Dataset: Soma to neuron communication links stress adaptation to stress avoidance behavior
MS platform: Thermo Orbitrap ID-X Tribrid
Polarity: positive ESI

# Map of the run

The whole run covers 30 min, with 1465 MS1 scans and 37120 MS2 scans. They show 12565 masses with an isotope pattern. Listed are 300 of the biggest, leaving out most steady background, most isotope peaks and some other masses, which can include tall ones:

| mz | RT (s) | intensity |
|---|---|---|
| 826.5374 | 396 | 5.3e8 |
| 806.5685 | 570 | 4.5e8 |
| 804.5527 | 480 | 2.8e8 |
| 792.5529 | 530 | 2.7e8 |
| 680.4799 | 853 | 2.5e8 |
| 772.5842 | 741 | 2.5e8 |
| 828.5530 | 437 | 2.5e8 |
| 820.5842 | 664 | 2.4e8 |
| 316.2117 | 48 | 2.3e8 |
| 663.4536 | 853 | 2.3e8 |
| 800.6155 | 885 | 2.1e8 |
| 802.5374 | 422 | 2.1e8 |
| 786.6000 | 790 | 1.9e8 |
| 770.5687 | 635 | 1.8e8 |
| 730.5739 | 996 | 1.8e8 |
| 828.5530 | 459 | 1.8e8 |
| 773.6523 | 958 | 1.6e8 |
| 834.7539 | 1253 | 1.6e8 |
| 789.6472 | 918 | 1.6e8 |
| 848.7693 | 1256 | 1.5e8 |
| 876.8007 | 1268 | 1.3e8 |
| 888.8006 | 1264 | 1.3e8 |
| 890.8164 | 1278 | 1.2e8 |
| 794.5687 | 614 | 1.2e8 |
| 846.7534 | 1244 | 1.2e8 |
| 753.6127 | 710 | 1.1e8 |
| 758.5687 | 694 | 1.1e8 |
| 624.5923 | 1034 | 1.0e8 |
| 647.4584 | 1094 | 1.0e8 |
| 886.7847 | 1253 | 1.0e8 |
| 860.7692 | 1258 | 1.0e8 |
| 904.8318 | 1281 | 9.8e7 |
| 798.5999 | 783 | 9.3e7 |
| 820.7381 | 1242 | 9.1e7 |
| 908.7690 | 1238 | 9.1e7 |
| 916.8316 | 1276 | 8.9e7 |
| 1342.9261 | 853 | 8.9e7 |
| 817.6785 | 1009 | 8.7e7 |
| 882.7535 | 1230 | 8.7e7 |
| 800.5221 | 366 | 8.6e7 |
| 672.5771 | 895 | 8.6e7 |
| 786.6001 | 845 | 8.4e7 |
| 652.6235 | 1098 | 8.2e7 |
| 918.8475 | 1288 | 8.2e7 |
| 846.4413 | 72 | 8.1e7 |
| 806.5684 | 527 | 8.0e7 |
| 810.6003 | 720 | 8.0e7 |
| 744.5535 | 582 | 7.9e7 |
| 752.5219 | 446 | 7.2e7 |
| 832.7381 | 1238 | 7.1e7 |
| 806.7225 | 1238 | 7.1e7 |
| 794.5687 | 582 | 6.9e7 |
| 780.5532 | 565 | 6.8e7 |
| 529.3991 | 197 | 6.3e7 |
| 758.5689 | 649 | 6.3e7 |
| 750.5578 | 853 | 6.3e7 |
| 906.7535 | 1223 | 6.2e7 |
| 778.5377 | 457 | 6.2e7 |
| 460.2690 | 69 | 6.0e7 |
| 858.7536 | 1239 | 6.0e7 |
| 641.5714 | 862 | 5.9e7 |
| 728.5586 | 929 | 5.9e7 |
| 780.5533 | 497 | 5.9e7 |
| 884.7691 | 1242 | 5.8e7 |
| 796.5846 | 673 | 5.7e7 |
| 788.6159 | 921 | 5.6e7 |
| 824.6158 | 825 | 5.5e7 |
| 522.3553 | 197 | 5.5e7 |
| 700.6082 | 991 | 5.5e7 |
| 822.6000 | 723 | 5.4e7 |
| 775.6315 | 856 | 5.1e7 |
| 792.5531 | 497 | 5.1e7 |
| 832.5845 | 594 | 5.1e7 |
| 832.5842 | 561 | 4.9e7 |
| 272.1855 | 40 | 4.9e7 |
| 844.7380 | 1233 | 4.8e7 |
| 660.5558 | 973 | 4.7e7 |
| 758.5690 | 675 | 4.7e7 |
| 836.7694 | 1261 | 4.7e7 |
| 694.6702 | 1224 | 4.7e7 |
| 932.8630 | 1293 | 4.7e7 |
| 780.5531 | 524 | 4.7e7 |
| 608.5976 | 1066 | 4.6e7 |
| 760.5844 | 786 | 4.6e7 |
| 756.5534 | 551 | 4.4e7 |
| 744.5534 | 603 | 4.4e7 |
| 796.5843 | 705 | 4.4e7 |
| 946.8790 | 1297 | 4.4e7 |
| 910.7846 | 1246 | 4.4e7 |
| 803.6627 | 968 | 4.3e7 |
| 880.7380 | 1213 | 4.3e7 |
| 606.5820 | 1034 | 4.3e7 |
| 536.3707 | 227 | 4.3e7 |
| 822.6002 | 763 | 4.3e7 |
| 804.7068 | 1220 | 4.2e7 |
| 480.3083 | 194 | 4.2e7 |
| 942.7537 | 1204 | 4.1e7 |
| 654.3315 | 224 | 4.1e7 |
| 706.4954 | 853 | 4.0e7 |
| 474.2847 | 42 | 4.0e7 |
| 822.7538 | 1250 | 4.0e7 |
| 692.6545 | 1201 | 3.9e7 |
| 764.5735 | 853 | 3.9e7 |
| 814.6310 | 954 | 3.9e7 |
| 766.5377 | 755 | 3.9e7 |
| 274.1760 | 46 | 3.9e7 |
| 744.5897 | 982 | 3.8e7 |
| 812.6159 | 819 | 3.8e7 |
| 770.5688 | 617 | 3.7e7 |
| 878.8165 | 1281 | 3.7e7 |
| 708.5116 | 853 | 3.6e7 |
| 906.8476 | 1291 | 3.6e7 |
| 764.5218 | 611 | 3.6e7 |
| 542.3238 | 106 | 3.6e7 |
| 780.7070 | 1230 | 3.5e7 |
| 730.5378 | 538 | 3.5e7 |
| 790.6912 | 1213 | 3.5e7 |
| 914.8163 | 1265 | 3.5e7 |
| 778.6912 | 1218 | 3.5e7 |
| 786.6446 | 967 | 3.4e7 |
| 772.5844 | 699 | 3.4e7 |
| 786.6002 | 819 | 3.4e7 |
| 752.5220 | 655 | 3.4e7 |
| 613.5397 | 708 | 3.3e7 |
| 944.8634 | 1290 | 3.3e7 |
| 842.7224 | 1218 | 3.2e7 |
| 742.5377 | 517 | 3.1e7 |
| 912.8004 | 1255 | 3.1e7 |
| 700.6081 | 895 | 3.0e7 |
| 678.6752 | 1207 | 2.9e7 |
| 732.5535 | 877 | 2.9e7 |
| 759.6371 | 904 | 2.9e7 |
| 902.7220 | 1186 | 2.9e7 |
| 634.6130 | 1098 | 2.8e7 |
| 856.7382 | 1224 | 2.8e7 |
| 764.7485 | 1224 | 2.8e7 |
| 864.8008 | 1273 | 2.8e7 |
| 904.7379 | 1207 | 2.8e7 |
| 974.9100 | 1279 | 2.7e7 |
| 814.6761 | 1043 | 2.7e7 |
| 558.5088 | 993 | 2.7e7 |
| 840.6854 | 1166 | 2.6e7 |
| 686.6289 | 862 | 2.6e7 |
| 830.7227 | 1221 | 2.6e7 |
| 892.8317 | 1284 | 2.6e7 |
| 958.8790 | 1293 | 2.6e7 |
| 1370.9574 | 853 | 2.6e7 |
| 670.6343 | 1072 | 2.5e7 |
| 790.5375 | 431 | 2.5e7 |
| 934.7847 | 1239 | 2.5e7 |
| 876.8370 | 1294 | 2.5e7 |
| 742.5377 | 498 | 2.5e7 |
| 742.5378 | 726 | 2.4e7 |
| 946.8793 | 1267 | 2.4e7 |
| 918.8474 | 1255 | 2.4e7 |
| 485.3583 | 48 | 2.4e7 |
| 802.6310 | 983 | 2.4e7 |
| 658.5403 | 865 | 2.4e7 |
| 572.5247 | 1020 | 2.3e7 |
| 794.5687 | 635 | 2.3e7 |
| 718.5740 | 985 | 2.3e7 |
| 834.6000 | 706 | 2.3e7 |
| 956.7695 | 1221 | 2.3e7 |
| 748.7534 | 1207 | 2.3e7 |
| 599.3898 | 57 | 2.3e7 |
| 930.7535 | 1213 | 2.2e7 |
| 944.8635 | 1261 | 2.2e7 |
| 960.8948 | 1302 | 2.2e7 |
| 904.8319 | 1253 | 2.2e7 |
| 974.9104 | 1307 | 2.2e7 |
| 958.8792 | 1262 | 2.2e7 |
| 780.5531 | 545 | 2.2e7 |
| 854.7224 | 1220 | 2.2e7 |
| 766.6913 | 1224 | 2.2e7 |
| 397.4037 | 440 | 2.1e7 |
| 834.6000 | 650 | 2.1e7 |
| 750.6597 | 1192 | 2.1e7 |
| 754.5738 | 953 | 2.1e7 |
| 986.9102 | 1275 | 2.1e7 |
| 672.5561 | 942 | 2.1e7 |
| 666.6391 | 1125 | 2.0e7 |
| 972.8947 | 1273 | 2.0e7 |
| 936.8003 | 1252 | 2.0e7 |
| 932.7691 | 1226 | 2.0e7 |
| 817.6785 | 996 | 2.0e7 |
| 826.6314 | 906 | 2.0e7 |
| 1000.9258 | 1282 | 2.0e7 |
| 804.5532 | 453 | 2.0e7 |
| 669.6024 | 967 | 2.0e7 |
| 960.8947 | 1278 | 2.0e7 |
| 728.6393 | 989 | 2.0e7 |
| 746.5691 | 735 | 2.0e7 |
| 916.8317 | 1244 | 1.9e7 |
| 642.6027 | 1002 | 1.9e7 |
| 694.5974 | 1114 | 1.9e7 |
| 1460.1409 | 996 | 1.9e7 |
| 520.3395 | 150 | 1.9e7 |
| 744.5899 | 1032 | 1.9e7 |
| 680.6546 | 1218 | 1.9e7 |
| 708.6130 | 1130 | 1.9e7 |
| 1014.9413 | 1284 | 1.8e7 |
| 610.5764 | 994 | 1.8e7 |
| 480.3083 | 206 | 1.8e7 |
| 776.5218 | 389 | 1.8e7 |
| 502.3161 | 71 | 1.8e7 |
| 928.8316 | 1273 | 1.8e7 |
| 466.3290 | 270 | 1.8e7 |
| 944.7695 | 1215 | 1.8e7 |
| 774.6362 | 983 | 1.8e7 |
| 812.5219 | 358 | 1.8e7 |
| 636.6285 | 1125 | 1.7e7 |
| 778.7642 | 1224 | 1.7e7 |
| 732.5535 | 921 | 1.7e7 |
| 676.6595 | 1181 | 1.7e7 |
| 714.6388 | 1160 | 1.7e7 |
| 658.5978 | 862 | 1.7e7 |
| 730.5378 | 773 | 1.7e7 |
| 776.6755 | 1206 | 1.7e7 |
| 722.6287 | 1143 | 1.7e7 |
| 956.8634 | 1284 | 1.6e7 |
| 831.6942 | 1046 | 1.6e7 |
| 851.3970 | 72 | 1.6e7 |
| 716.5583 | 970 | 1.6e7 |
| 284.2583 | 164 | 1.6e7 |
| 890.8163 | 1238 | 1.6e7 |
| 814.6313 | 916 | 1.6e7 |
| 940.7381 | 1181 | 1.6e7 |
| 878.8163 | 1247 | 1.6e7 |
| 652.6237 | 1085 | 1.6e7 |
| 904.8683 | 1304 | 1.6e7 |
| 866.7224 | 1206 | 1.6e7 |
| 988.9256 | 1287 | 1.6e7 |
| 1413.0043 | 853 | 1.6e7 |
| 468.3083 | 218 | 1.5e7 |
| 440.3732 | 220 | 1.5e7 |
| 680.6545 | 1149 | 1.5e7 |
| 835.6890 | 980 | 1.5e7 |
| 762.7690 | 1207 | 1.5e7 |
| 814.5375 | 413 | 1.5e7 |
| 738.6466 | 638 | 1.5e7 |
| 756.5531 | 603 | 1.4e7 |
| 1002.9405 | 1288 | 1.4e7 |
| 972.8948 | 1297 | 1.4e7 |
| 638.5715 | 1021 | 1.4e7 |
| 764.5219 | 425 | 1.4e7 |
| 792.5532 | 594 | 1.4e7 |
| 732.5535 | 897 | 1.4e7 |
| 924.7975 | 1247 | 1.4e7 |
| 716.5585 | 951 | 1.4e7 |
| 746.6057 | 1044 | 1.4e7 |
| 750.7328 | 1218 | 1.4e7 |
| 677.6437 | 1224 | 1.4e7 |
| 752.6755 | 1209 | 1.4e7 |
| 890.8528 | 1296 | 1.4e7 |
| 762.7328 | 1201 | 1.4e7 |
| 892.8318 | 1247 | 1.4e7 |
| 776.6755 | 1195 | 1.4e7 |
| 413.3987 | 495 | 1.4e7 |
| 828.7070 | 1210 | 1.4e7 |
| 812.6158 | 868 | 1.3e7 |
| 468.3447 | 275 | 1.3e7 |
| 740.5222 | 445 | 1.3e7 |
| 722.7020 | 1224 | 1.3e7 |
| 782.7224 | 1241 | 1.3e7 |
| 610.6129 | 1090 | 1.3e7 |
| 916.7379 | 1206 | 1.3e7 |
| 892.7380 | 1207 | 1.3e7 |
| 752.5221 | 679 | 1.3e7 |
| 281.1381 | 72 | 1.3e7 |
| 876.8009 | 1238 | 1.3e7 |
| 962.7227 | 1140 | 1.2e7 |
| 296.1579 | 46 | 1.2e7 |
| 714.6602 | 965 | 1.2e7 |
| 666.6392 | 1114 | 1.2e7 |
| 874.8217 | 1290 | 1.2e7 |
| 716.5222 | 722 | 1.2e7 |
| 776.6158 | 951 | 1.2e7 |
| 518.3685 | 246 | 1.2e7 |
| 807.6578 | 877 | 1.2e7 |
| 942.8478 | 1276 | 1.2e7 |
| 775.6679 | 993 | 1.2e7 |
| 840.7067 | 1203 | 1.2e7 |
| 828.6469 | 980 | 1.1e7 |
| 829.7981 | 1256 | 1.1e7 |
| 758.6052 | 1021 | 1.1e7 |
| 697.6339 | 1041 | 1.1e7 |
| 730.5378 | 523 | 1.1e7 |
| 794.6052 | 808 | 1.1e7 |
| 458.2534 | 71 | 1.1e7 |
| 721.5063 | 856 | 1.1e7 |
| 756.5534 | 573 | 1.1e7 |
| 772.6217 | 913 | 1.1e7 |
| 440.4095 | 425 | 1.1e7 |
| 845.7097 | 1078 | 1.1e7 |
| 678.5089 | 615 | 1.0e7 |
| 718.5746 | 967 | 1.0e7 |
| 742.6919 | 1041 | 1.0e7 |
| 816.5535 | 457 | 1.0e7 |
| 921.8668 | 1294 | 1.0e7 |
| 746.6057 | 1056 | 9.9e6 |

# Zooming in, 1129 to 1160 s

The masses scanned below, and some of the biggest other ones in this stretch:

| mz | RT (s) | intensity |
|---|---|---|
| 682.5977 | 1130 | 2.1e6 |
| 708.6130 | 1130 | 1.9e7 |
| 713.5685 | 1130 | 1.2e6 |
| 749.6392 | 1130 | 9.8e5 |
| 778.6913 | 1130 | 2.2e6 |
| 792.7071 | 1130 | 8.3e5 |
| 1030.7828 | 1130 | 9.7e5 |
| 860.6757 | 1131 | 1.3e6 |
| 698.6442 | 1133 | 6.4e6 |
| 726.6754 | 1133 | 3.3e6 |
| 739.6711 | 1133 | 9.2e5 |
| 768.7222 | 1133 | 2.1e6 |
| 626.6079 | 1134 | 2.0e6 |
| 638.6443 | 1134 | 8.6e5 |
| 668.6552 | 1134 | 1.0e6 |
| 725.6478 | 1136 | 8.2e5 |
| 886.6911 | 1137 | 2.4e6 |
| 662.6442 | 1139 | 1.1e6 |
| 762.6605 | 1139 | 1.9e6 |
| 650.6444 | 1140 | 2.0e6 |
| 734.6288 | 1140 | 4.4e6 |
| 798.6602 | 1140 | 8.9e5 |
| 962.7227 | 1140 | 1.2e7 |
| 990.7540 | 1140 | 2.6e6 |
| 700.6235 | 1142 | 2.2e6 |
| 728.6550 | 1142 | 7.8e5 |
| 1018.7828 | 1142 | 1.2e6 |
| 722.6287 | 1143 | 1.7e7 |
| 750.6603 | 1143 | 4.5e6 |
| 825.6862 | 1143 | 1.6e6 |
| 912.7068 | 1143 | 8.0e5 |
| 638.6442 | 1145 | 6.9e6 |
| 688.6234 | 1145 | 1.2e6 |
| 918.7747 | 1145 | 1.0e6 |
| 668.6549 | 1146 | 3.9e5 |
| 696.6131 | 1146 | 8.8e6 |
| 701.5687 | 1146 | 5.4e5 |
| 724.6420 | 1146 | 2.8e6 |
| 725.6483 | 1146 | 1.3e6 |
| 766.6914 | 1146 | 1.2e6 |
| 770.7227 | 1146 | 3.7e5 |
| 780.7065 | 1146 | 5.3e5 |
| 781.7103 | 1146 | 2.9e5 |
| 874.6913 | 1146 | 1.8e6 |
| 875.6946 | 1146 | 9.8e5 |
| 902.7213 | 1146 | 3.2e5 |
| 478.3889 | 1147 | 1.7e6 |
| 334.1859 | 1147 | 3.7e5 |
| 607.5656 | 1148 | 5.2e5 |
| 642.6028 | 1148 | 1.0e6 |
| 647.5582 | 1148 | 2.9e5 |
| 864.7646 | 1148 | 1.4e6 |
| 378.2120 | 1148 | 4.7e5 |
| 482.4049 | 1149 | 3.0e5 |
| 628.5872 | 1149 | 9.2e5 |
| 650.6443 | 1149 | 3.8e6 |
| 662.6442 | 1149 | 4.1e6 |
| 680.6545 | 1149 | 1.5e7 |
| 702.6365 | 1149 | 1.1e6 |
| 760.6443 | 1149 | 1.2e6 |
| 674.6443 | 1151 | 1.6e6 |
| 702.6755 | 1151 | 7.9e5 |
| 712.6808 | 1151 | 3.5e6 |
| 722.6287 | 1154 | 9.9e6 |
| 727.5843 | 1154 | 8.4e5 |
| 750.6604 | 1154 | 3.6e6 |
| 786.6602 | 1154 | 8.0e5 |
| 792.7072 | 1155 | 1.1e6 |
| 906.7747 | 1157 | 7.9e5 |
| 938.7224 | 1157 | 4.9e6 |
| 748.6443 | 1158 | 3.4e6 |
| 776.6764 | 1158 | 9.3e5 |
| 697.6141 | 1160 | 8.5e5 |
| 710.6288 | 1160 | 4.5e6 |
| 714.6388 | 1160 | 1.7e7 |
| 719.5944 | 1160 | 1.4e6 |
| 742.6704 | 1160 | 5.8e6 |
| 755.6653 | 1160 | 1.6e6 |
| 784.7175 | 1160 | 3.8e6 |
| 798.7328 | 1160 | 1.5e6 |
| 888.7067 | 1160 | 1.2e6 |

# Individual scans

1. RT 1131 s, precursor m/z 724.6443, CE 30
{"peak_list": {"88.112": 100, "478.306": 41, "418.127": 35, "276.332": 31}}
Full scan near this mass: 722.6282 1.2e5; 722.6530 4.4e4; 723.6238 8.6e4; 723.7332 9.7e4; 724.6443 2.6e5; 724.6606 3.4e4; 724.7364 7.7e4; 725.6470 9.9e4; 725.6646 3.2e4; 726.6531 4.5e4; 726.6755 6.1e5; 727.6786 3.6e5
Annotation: Best ion formula, uncertain: C44H86NO6+. Some main peaks are unassigned, so the spectrum may be mixed.

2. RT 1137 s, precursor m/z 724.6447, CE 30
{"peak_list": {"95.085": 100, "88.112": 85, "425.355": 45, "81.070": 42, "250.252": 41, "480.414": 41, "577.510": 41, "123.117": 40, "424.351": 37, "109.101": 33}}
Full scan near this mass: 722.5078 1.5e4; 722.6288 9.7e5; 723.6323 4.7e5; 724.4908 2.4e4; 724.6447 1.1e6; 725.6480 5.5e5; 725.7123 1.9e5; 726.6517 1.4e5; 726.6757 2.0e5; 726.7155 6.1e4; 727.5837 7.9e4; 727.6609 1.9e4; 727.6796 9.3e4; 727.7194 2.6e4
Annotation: Best ion formula, uncertain: C44H86NO6+. Class: Glycerolipids.
Peaks: 81.070 C6H9+; 95.085 C7H11+; 109.101 C8H13+; 123.117 C9H15+; 250.252 C17H32N+

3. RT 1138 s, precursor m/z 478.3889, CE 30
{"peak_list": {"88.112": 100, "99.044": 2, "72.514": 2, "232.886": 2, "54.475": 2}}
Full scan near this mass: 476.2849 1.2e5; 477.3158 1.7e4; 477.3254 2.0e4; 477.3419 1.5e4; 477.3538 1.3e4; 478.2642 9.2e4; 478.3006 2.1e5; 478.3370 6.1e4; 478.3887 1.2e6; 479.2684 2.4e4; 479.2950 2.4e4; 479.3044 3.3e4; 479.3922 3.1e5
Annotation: Ion formula C29H52NO4+; adduct and structure open. Class: Steroids and steroid derivatives.
Peaks: 88.112 C5H14N+

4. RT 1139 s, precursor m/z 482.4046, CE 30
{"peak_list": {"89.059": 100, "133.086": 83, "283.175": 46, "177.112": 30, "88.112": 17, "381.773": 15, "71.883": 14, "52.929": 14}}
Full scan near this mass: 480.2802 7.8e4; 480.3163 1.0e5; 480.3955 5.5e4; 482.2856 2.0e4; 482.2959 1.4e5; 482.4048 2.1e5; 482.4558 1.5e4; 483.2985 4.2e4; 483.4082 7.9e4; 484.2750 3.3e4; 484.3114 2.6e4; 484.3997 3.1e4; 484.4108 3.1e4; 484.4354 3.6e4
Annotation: C25H56NO7+; most likely C25H52O7 as [M+NH4]+. No structure assigned. Class: Organooxygen compounds.
Possible structures for C25H52O7 [M+NH4]+ (probability): CCCCCCCCCCCCCOCCOCCOCCOCCOCCOCCO: 28%; CCCCCCCCCCCC(C)OCCOCCOCCOCCOCCOCCO (in silico): 6%; other: 66%
Peaks: 283.175 C12H27O7+ loss of C13H29N

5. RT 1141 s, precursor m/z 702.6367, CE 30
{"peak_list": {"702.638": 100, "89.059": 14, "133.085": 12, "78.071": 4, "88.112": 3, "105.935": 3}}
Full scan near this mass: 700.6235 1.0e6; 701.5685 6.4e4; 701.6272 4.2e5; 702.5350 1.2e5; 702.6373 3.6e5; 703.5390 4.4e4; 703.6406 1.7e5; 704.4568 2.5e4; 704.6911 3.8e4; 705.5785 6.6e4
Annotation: Likely the lipid Cer 43:1;O3 (C43H85NO4, [M+Na]+). Another ion of the same compound would help confirm this.
Peaks: 88.112 C5H14N+; 702.638 C43H85NNaO4+ precursor

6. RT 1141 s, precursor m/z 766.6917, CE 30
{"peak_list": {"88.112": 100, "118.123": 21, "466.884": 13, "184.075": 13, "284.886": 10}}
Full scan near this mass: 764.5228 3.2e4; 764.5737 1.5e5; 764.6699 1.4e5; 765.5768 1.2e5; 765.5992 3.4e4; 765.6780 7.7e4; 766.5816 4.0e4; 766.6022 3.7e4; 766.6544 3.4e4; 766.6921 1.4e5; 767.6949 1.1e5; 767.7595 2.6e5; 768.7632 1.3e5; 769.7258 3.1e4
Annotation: Best ion formula, uncertain: C47H92NO6+.

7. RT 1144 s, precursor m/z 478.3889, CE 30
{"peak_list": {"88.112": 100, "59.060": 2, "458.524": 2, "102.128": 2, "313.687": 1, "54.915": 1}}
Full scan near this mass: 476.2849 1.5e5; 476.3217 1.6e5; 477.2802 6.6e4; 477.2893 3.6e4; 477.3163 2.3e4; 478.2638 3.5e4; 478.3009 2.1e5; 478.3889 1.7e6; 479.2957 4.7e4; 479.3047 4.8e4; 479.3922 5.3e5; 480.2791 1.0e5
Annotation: Ion formula C29H52NO4+; adduct and structure open.
Peaks: 88.112 C5H14N+

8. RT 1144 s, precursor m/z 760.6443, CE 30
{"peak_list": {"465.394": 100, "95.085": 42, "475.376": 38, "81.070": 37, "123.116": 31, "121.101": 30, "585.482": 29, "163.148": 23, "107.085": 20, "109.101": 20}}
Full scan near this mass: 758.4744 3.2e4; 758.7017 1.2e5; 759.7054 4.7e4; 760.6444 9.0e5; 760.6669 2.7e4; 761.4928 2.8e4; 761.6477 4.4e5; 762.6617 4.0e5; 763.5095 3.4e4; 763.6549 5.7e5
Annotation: C47H86NO6+; most likely C47H82O6 as [M+NH4]+. No structure assigned. Class: Glycerolipids.
Peaks: 81.070 C6H9+; 95.085 C7H11+; 107.085 C8H11+; 109.101 C8H13+; 121.101 C9H13+; 123.116 C9H15+; 163.148 C12H19+; 465.394 C29H53O4+; 475.376 C30H51O4+

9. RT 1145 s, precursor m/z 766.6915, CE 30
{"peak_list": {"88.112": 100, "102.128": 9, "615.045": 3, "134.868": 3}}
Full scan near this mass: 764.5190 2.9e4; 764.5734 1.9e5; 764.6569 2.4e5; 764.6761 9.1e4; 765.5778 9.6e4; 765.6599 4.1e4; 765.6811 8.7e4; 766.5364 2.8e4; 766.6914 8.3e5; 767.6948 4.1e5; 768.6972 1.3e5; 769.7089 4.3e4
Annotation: Best ion formula, uncertain: C47H92NO6+.
Peaks: 88.112 C5H14N+; 102.128 C6H16N+

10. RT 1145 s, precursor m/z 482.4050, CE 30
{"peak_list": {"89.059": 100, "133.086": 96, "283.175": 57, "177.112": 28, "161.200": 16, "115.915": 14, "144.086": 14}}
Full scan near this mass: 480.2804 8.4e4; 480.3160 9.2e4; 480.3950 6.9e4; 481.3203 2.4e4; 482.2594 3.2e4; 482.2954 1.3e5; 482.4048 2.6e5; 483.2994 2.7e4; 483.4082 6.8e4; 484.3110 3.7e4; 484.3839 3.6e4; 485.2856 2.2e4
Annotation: C25H56NO7+; most likely C25H52O7 as [M+NH4]+. No structure assigned. Class: Organooxygen compounds.
Possible structures for C25H52O7 [M+NH4]+ (probability): CCCCCCCCCCCCCOCCOCCOCCOCCOCCOCCO: 28%; CCCCCCCCCCCC(C)OCCOCCOCCOCCOCCOCCO (in silico): 6%; other: 66%
Peaks: 283.175 C12H27O7+ loss of C13H29N

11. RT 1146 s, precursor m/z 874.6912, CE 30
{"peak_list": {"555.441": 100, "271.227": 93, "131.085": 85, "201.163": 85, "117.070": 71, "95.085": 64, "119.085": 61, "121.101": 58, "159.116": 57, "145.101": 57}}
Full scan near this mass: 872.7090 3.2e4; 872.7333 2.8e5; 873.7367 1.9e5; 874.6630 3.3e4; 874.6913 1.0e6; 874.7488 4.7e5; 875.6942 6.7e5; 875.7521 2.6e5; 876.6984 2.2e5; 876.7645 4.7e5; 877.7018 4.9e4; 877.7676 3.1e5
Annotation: Ion formula C56H92NO6+; adduct and structure open. Class: Glycerolipids.
Peaks: 95.085 C7H11+; 117.070 C9H9+; 119.085 C9H11+; 121.101 C9H13+; 131.085 C10H11+; 145.101 C11H13+; 159.116 C12H15+; 201.163 C15H21+; 271.227 C16H31O3+; 555.441 C39H57NO+•

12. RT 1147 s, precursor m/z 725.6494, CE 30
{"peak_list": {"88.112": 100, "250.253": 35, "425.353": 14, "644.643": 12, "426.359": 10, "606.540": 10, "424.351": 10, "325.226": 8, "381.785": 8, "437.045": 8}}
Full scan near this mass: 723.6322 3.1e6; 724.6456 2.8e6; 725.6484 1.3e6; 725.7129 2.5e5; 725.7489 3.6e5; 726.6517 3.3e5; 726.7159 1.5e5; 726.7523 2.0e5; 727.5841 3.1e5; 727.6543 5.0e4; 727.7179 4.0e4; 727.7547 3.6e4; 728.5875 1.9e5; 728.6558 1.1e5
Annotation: Best ion formula, uncertain: C44H86NO6+. What was isolated is the M+1 isotope of that ion.

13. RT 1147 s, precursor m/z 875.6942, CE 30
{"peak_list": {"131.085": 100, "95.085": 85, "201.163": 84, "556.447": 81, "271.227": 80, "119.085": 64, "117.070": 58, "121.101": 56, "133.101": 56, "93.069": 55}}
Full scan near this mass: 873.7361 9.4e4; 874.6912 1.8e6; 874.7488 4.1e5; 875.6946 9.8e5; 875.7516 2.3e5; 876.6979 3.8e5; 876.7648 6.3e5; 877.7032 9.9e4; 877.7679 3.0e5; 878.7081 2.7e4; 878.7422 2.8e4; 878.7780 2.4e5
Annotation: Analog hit: TG 60:15 | [M+NH4]+ | delta -87.0320 | -C3H5NO2. Ion formula C60H91O4+. The link is tentative.
Peaks: 93.069 C7H9+; 95.085 C7H11+; 117.070 C9H9+; 119.085 C9H11+; 121.101 C9H13+; 131.085 C10H11+; 133.101 C10H13+; 201.163 C15H21+; 556.447 C36H60O4+•

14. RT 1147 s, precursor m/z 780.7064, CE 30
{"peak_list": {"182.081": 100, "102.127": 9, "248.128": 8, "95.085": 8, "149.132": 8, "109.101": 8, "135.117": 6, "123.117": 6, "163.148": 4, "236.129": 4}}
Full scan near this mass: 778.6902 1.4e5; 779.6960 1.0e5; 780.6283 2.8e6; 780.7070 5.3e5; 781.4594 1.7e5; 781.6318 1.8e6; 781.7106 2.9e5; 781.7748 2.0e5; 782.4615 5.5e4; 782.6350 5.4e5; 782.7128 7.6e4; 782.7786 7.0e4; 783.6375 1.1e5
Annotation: Best ion formula, uncertain: C48H94NO6+. A better scan would help confirm this. The spectrum may be mixed.
Peaks: 95.085 C7H11+; 109.101 C8H13+; 123.117 C9H15+; 135.117 C10H15+; 149.132 C11H17+; 163.148 C12H19+; 182.081 C9H12NO3+; 248.128 C14H18NO3+

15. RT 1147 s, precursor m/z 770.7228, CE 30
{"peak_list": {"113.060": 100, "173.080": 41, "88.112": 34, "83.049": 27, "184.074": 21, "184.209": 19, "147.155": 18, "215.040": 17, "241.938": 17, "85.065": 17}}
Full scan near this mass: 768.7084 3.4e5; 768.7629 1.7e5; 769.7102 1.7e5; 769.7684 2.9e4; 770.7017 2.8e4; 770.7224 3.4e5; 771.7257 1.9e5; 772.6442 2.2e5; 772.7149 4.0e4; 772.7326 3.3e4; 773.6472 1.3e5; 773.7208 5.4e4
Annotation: Low-mass fragments fit 173.080 C8H13O4+, 113.060 C6H9O2+, 88.112 C5H14N+, 85.065 C5H9O+, 83.049 C5H7O+. No confident formula. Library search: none.

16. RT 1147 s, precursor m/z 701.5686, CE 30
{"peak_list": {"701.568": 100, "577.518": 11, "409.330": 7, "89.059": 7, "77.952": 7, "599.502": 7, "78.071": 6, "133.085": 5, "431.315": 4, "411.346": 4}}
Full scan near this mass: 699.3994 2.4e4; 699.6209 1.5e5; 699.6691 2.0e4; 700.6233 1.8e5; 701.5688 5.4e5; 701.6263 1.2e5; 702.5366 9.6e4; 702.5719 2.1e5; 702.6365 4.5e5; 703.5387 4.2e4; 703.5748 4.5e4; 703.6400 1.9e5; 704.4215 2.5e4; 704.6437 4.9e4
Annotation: Best ion formula, uncertain: C42H78NaO6+.
Peaks: 409.330 C25H45O4+; 411.346 C25H47O4+; 577.518 C37H69O4+ loss of C5H9NaO2; 599.502 C39H67O4+; 701.568 C42H78NaO6+ precursor

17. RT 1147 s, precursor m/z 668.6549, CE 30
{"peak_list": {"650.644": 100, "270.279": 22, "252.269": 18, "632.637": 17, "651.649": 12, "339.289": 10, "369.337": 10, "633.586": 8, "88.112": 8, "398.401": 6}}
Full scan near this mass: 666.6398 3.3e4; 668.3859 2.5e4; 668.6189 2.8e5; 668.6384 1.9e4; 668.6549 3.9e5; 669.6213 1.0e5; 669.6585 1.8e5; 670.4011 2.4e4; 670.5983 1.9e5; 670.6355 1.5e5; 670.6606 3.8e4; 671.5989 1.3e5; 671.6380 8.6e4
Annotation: C42H86NO4+; most likely C42H85NO4 as [M+H]+. No structure assigned.
Peaks: 88.112 C5H14N+; 252.269 C17H34N+; 270.279 C17H36NO+; 339.289 C21H39O3+; 650.644 C42H84NO3+ loss of H2O

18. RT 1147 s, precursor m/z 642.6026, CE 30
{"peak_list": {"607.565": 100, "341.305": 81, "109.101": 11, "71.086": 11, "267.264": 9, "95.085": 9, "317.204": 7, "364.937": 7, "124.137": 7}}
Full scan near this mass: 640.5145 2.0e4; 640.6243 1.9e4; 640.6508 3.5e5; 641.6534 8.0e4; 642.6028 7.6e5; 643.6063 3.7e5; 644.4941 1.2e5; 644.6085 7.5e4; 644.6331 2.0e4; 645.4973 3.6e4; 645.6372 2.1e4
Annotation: Level 3: DG 18:0_18:0 | C39H76O5 | [M+NH4]+.
Peaks: 71.086 C5H11+; 95.085 C7H11+; 109.101 C8H13+; 341.305 C21H41O3+; 607.565 C39H75O4+ loss of H2O + NH3

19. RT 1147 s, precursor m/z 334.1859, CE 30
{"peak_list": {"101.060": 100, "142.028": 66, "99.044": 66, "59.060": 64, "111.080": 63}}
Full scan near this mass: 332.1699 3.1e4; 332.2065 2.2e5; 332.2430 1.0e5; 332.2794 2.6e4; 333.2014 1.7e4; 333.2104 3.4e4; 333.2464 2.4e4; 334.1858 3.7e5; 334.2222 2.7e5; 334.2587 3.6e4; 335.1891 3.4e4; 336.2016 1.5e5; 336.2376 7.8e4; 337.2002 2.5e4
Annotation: Ion formula C15H28NO7+; adduct and structure open. A better scan would help confirm this.
Peaks: 99.044 C5H7O2+; 101.060 C5H9O2+; 111.080 C7H11O+

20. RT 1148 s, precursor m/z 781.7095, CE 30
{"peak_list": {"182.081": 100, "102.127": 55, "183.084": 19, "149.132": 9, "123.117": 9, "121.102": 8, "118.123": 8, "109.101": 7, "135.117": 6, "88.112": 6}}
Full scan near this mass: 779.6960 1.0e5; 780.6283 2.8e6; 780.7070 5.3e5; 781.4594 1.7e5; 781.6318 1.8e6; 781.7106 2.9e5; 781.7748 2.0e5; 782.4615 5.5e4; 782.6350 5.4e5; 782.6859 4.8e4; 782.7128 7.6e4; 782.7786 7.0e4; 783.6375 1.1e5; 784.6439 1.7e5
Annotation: Best ion formula, uncertain: C48H94NO6+. What was isolated is the M+1 isotope of that ion. The spectrum may be mixed.

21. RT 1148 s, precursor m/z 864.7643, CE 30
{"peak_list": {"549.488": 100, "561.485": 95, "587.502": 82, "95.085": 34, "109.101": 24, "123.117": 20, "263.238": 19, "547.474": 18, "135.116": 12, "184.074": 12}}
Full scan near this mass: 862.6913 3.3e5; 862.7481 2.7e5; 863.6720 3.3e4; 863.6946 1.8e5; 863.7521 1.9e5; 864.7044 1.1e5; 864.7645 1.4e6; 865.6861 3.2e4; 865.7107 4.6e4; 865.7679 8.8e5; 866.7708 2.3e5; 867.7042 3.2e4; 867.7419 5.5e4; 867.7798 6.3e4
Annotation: Best ion formula, uncertain: C53H102NO7+.
Peaks: 95.085 C7H11+; 109.101 C8H13+; 123.117 C9H15+; 135.116 C10H15+; 549.488 C35H65O4+; 561.485 C36H65O4+

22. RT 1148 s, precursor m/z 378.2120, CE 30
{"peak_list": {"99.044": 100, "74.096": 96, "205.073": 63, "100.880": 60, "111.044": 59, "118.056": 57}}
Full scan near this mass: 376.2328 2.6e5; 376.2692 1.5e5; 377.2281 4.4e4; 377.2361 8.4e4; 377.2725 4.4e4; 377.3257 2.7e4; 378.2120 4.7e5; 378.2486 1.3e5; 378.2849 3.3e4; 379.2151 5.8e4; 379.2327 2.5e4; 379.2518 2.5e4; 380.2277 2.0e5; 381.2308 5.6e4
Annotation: Ion formula C17H32NO8+; adduct and structure open. A better scan would help confirm this.
Peaks: 99.044 C5H7O2+; 111.044 C6H7O2+; 205.073 C11H11NO3+•

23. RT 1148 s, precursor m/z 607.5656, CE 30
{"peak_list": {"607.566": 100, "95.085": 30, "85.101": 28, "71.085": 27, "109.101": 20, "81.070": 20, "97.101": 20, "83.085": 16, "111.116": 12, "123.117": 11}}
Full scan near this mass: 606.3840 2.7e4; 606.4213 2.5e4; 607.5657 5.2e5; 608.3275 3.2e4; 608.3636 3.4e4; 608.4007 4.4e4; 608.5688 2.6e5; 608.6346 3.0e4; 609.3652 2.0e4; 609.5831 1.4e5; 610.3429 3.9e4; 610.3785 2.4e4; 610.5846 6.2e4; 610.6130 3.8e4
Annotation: Elutes with scan 18, which has this ion among its fragments, so it may be a piece broken off in the ion source. From this scan alone: Ion formula C39H75O4+; adduct and structure open. Class: Glycerolipids.
Peaks: 71.085 C5H11+; 81.070 C6H9+; 83.085 C6H11+; 85.101 C6H13+; 95.085 C7H11+; 97.101 C7H13+; 109.101 C8H13+; 111.116 C8H15+; 123.117 C9H15+; 607.566 C39H75O4+ precursor

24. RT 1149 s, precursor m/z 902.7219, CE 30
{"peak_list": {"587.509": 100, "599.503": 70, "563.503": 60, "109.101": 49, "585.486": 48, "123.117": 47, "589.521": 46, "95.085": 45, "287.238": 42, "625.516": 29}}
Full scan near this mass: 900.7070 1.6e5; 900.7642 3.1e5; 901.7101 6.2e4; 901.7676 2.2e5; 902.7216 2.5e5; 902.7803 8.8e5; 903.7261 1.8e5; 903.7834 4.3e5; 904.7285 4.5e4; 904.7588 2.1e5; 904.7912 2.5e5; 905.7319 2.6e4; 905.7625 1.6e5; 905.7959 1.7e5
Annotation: Best ion formula, uncertain: C58H96NO6+. The spectrum may be mixed.
Peaks: 95.085 C7H11+; 109.101 C8H13+; 123.117 C9H15+; 563.503 C36H67O4+; 585.486 C38H65O4+; 589.521 C41H67NO+•; 599.503 C39H67O4+; 625.516 C41H69O4+

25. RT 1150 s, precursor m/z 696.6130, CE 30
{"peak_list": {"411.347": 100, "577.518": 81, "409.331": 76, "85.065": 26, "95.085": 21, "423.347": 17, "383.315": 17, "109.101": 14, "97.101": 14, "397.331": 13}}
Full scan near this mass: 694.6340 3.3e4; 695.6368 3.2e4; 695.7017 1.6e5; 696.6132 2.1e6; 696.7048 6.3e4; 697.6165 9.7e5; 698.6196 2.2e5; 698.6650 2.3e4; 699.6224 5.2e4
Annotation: Lipid: TG 39:1 (C42H78O6, [M+NH4]+).
Peaks: 85.065 C5H9O+; 95.085 C7H11+; 97.101 C7H13+; 109.101 C8H13+; 383.315 C23H43O4+; 397.331 C24H45O4+; 409.331 C25H45O4+; 411.347 C25H47O4+; 423.347 C26H47O4+; 577.518 C37H69O4+ loss of C5H13NO2

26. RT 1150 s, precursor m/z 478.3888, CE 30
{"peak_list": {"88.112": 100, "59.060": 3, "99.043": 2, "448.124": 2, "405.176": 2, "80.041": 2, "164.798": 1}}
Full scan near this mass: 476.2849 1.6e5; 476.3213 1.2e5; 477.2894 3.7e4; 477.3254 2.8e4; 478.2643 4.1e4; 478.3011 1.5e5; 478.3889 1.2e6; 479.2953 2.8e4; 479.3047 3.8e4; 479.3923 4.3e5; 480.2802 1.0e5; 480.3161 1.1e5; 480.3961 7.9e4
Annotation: Best ion formula, uncertain: C29H52NO4+.
Peaks: 88.112 C5H14N+

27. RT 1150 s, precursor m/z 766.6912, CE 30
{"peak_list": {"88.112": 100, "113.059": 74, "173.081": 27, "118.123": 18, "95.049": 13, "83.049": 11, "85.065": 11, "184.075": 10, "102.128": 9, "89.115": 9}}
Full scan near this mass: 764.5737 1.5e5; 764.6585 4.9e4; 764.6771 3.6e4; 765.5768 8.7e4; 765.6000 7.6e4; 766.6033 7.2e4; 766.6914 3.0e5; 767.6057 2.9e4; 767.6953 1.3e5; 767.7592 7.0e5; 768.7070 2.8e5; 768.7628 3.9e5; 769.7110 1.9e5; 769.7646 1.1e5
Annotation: Best ion formula, uncertain: C47H92NO6+.
Peaks: 83.049 C5H7O+; 85.065 C5H9O+; 95.049 C6H7O+; 113.059 C6H9O2+; 173.081 C8H13O4+; 184.075 C12H10NO+

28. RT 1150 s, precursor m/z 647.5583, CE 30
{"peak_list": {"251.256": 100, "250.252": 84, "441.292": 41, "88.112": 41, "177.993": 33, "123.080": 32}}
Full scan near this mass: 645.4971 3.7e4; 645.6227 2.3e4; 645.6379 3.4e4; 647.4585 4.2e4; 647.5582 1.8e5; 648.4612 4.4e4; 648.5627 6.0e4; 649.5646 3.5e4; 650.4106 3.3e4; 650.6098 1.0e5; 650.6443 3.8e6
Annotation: Appears at about the same time as scan 18, and together they fit one molecule, C39H76O5, as [M+NH4]+ there and [M+Na]+ here. That would make the ion C39H76NaO5+.

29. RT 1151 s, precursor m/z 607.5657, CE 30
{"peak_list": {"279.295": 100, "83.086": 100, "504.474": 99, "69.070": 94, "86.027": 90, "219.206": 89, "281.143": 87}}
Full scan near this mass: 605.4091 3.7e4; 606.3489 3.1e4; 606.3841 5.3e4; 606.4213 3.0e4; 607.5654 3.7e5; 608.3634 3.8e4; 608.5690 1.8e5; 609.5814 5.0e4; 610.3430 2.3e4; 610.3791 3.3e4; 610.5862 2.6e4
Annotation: Elutes with scan 18, which has this ion among its fragments, so it may be a piece broken off in the ion source. From this scan alone: Ion formula C39H75O4+; adduct and structure open. A better scan would help confirm this. Some main peaks are unassigned, so the spectrum may be mixed.

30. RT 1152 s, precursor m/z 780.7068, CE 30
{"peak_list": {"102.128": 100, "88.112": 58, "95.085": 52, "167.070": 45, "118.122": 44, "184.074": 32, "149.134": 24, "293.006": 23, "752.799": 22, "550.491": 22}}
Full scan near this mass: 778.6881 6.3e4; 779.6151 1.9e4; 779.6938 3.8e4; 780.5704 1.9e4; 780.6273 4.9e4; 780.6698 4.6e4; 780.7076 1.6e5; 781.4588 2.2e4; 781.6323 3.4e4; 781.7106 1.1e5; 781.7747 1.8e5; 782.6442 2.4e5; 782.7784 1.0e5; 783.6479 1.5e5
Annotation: Low-mass fragments fit 118.122 C6H16NO+, 102.128 C6H16N+, 95.085 C7H11+, 88.112 C5H14N+. No confident formula. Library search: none.

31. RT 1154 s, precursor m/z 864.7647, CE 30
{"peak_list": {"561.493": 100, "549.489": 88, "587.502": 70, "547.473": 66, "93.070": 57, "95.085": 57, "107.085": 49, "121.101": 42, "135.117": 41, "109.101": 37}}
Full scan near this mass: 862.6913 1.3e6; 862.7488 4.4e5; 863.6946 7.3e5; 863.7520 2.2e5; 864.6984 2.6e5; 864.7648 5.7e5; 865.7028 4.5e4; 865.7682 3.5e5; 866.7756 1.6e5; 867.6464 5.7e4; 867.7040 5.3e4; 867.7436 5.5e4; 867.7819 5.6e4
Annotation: Best ion formula, uncertain: C53H102NO7+.

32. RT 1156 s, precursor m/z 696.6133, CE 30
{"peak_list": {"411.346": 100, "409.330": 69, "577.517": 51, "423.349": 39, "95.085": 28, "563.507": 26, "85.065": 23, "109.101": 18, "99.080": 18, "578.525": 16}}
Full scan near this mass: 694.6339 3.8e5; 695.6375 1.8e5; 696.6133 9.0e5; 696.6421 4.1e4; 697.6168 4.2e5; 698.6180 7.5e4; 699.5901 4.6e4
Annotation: Best ion formula, uncertain: C42H82NO6+.
Peaks: 85.065 C5H9O+; 95.085 C7H11+; 99.080 C6H11O+; 109.101 C8H13+; 409.330 C25H45O4+; 411.346 C25H47O4+; 577.517 C37H69O4+ loss of C5H13NO2

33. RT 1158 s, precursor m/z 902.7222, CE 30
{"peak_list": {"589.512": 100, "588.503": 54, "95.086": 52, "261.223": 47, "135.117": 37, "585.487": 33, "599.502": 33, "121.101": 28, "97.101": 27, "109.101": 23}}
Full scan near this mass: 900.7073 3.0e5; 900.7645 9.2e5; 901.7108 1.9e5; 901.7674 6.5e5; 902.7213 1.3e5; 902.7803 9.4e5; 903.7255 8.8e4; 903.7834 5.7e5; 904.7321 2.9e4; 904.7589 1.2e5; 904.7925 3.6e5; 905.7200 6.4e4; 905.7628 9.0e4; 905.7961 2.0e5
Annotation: Best ion formula, uncertain: C58H96NO6+. A better scan would help confirm this. The spectrum may be mixed.
Peaks: 95.086 C7H11+; 97.101 C7H13+; 109.101 C8H13+; 121.101 C9H13+; 135.117 C10H15+; 585.487 C38H65O4+; 599.502 C39H67O4+

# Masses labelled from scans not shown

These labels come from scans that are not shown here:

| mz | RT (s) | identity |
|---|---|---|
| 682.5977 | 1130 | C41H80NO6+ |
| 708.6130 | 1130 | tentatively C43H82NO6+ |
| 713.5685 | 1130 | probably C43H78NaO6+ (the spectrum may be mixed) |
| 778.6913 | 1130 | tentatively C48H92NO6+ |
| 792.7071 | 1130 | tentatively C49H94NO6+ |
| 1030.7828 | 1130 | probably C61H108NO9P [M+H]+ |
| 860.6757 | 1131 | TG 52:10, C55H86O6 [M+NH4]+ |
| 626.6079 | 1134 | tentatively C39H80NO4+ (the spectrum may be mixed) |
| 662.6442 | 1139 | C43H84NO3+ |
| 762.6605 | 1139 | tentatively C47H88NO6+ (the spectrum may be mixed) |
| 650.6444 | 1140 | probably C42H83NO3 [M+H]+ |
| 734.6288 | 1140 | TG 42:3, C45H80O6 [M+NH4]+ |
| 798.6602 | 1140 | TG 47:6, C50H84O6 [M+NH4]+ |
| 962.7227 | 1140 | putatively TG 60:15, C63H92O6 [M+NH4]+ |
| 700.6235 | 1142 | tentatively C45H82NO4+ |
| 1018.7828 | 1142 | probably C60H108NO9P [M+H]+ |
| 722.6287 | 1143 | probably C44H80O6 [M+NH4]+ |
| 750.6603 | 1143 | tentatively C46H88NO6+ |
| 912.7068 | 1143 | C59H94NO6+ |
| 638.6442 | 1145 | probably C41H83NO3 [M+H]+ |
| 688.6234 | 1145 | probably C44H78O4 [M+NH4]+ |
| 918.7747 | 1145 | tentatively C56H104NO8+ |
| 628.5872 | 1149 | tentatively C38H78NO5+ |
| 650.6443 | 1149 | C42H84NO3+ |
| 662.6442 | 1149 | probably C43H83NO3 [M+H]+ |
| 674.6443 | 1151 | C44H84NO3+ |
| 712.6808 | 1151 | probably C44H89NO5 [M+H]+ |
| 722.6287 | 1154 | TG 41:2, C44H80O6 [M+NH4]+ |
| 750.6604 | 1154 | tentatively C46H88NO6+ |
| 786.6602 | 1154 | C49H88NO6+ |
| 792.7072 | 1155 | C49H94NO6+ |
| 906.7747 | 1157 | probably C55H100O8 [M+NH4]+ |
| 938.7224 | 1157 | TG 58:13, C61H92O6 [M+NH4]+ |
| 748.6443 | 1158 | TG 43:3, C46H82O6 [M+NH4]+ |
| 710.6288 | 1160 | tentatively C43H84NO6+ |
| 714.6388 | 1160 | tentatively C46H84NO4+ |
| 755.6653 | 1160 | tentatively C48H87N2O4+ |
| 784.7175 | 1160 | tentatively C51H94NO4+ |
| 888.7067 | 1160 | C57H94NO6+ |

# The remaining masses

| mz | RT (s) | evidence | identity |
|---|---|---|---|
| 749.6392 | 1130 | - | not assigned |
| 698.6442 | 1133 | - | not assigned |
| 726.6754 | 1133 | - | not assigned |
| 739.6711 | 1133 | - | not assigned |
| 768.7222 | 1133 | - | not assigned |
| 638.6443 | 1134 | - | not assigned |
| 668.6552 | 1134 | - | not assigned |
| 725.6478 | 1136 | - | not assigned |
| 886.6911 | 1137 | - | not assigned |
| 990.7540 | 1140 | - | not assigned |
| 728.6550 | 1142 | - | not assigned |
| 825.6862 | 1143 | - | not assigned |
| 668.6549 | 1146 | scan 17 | probably C42H85NO4 [M+H]+ |
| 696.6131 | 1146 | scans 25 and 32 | TG 39:1, C42H78O6 [M+NH4]+ |
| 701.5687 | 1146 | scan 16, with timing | probably [M+Na]+ of the molecule that gives 696.6131 (TG 39:1) |
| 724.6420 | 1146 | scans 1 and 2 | tentatively C44H86NO6+ (the spectrum may be mixed) |
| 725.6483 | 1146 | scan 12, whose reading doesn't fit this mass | not assigned |
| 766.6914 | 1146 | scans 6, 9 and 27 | tentatively C47H92NO6+ |
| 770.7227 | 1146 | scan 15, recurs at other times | not assigned (perhaps background, or a peak's tail) |
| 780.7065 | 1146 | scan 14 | tentatively C48H94NO6+ (the spectrum may be mixed) |
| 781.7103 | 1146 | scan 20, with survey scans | probably an isotope peak of 780.7065 |
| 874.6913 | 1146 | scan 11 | C56H92NO6+ |
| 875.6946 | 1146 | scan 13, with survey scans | probably an isotope peak of 874.6913, and not the ion that its scan alone suggests |
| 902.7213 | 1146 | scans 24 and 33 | tentatively C58H96NO6+ (the spectrum may be mixed) |
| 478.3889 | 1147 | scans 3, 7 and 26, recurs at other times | C29H52NO4+ (perhaps background, or a peak's tail) |
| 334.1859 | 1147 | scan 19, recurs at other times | probably C15H28NO7+ (perhaps background, or a peak's tail) |
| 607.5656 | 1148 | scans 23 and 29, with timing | C39H75O4+, probably an in-source fragment of the molecule that gives 642.6028 (DG 18:0_18:0) |
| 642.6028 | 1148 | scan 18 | DG 18:0_18:0, C39H76O5 [M+NH4]+ |
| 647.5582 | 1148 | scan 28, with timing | probably [M+Na]+ of the molecule that gives 642.6028 (DG 18:0_18:0) |
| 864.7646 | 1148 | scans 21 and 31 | tentatively C53H102NO7+ |
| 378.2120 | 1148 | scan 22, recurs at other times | probably C17H32NO8+ (perhaps background, or a peak's tail) |
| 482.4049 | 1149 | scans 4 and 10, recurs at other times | probably C25H52O7 [M+NH4]+ (perhaps background, or a peak's tail) |
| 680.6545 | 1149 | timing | probably [M+H]+ of the molecule that gives 702.6365 (likely Cer 43:1;O3) |
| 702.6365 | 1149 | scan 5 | likely Cer 43:1;O3, C43H85NO4 [M+Na]+ |
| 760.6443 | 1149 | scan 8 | probably C47H82O6 [M+NH4]+ |
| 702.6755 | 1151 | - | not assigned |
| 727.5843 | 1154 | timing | probably [M+Na]+ of the molecule that gives 722.6287 (TG 41:2) |
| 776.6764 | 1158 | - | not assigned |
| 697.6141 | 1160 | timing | probably [M+H]+ of the molecule that gives 714.6388 (tentatively C46H80O4) |
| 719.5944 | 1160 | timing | probably [M+Na]+ of the molecule that gives 714.6388 (tentatively C46H80O4) |
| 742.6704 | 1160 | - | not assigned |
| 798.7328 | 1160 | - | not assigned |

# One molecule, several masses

- At 1146 s, 2 masses probably come from one molecule, TG 39:1 (C42H78O6): 696.6131 [M+NH4]+ and 701.5687 [M+Na]+.
- At 1148 s, 3 masses probably come from one molecule, DG 18:0_18:0 (C39H76O5): 642.6028 [M+NH4]+, 647.5582 [M+Na]+ and 607.5656 fragment.
- At 1149 s, 2 masses probably come from one molecule, likely Cer 43:1;O3 (C43H85NO4): 702.6365 [M+Na]+ and 680.6545 [M+H]+.
- At 1154 s, 2 masses probably come from one molecule, TG 41:2 (C44H80O6): 722.6287 [M+NH4]+ and 727.5843 [M+Na]+.
- At 1160 s, 3 masses probably come from one molecule, C46H80O4: 714.6388 [M+NH4]+, 697.6141 [M+H]+ and 719.5944 [M+Na]+.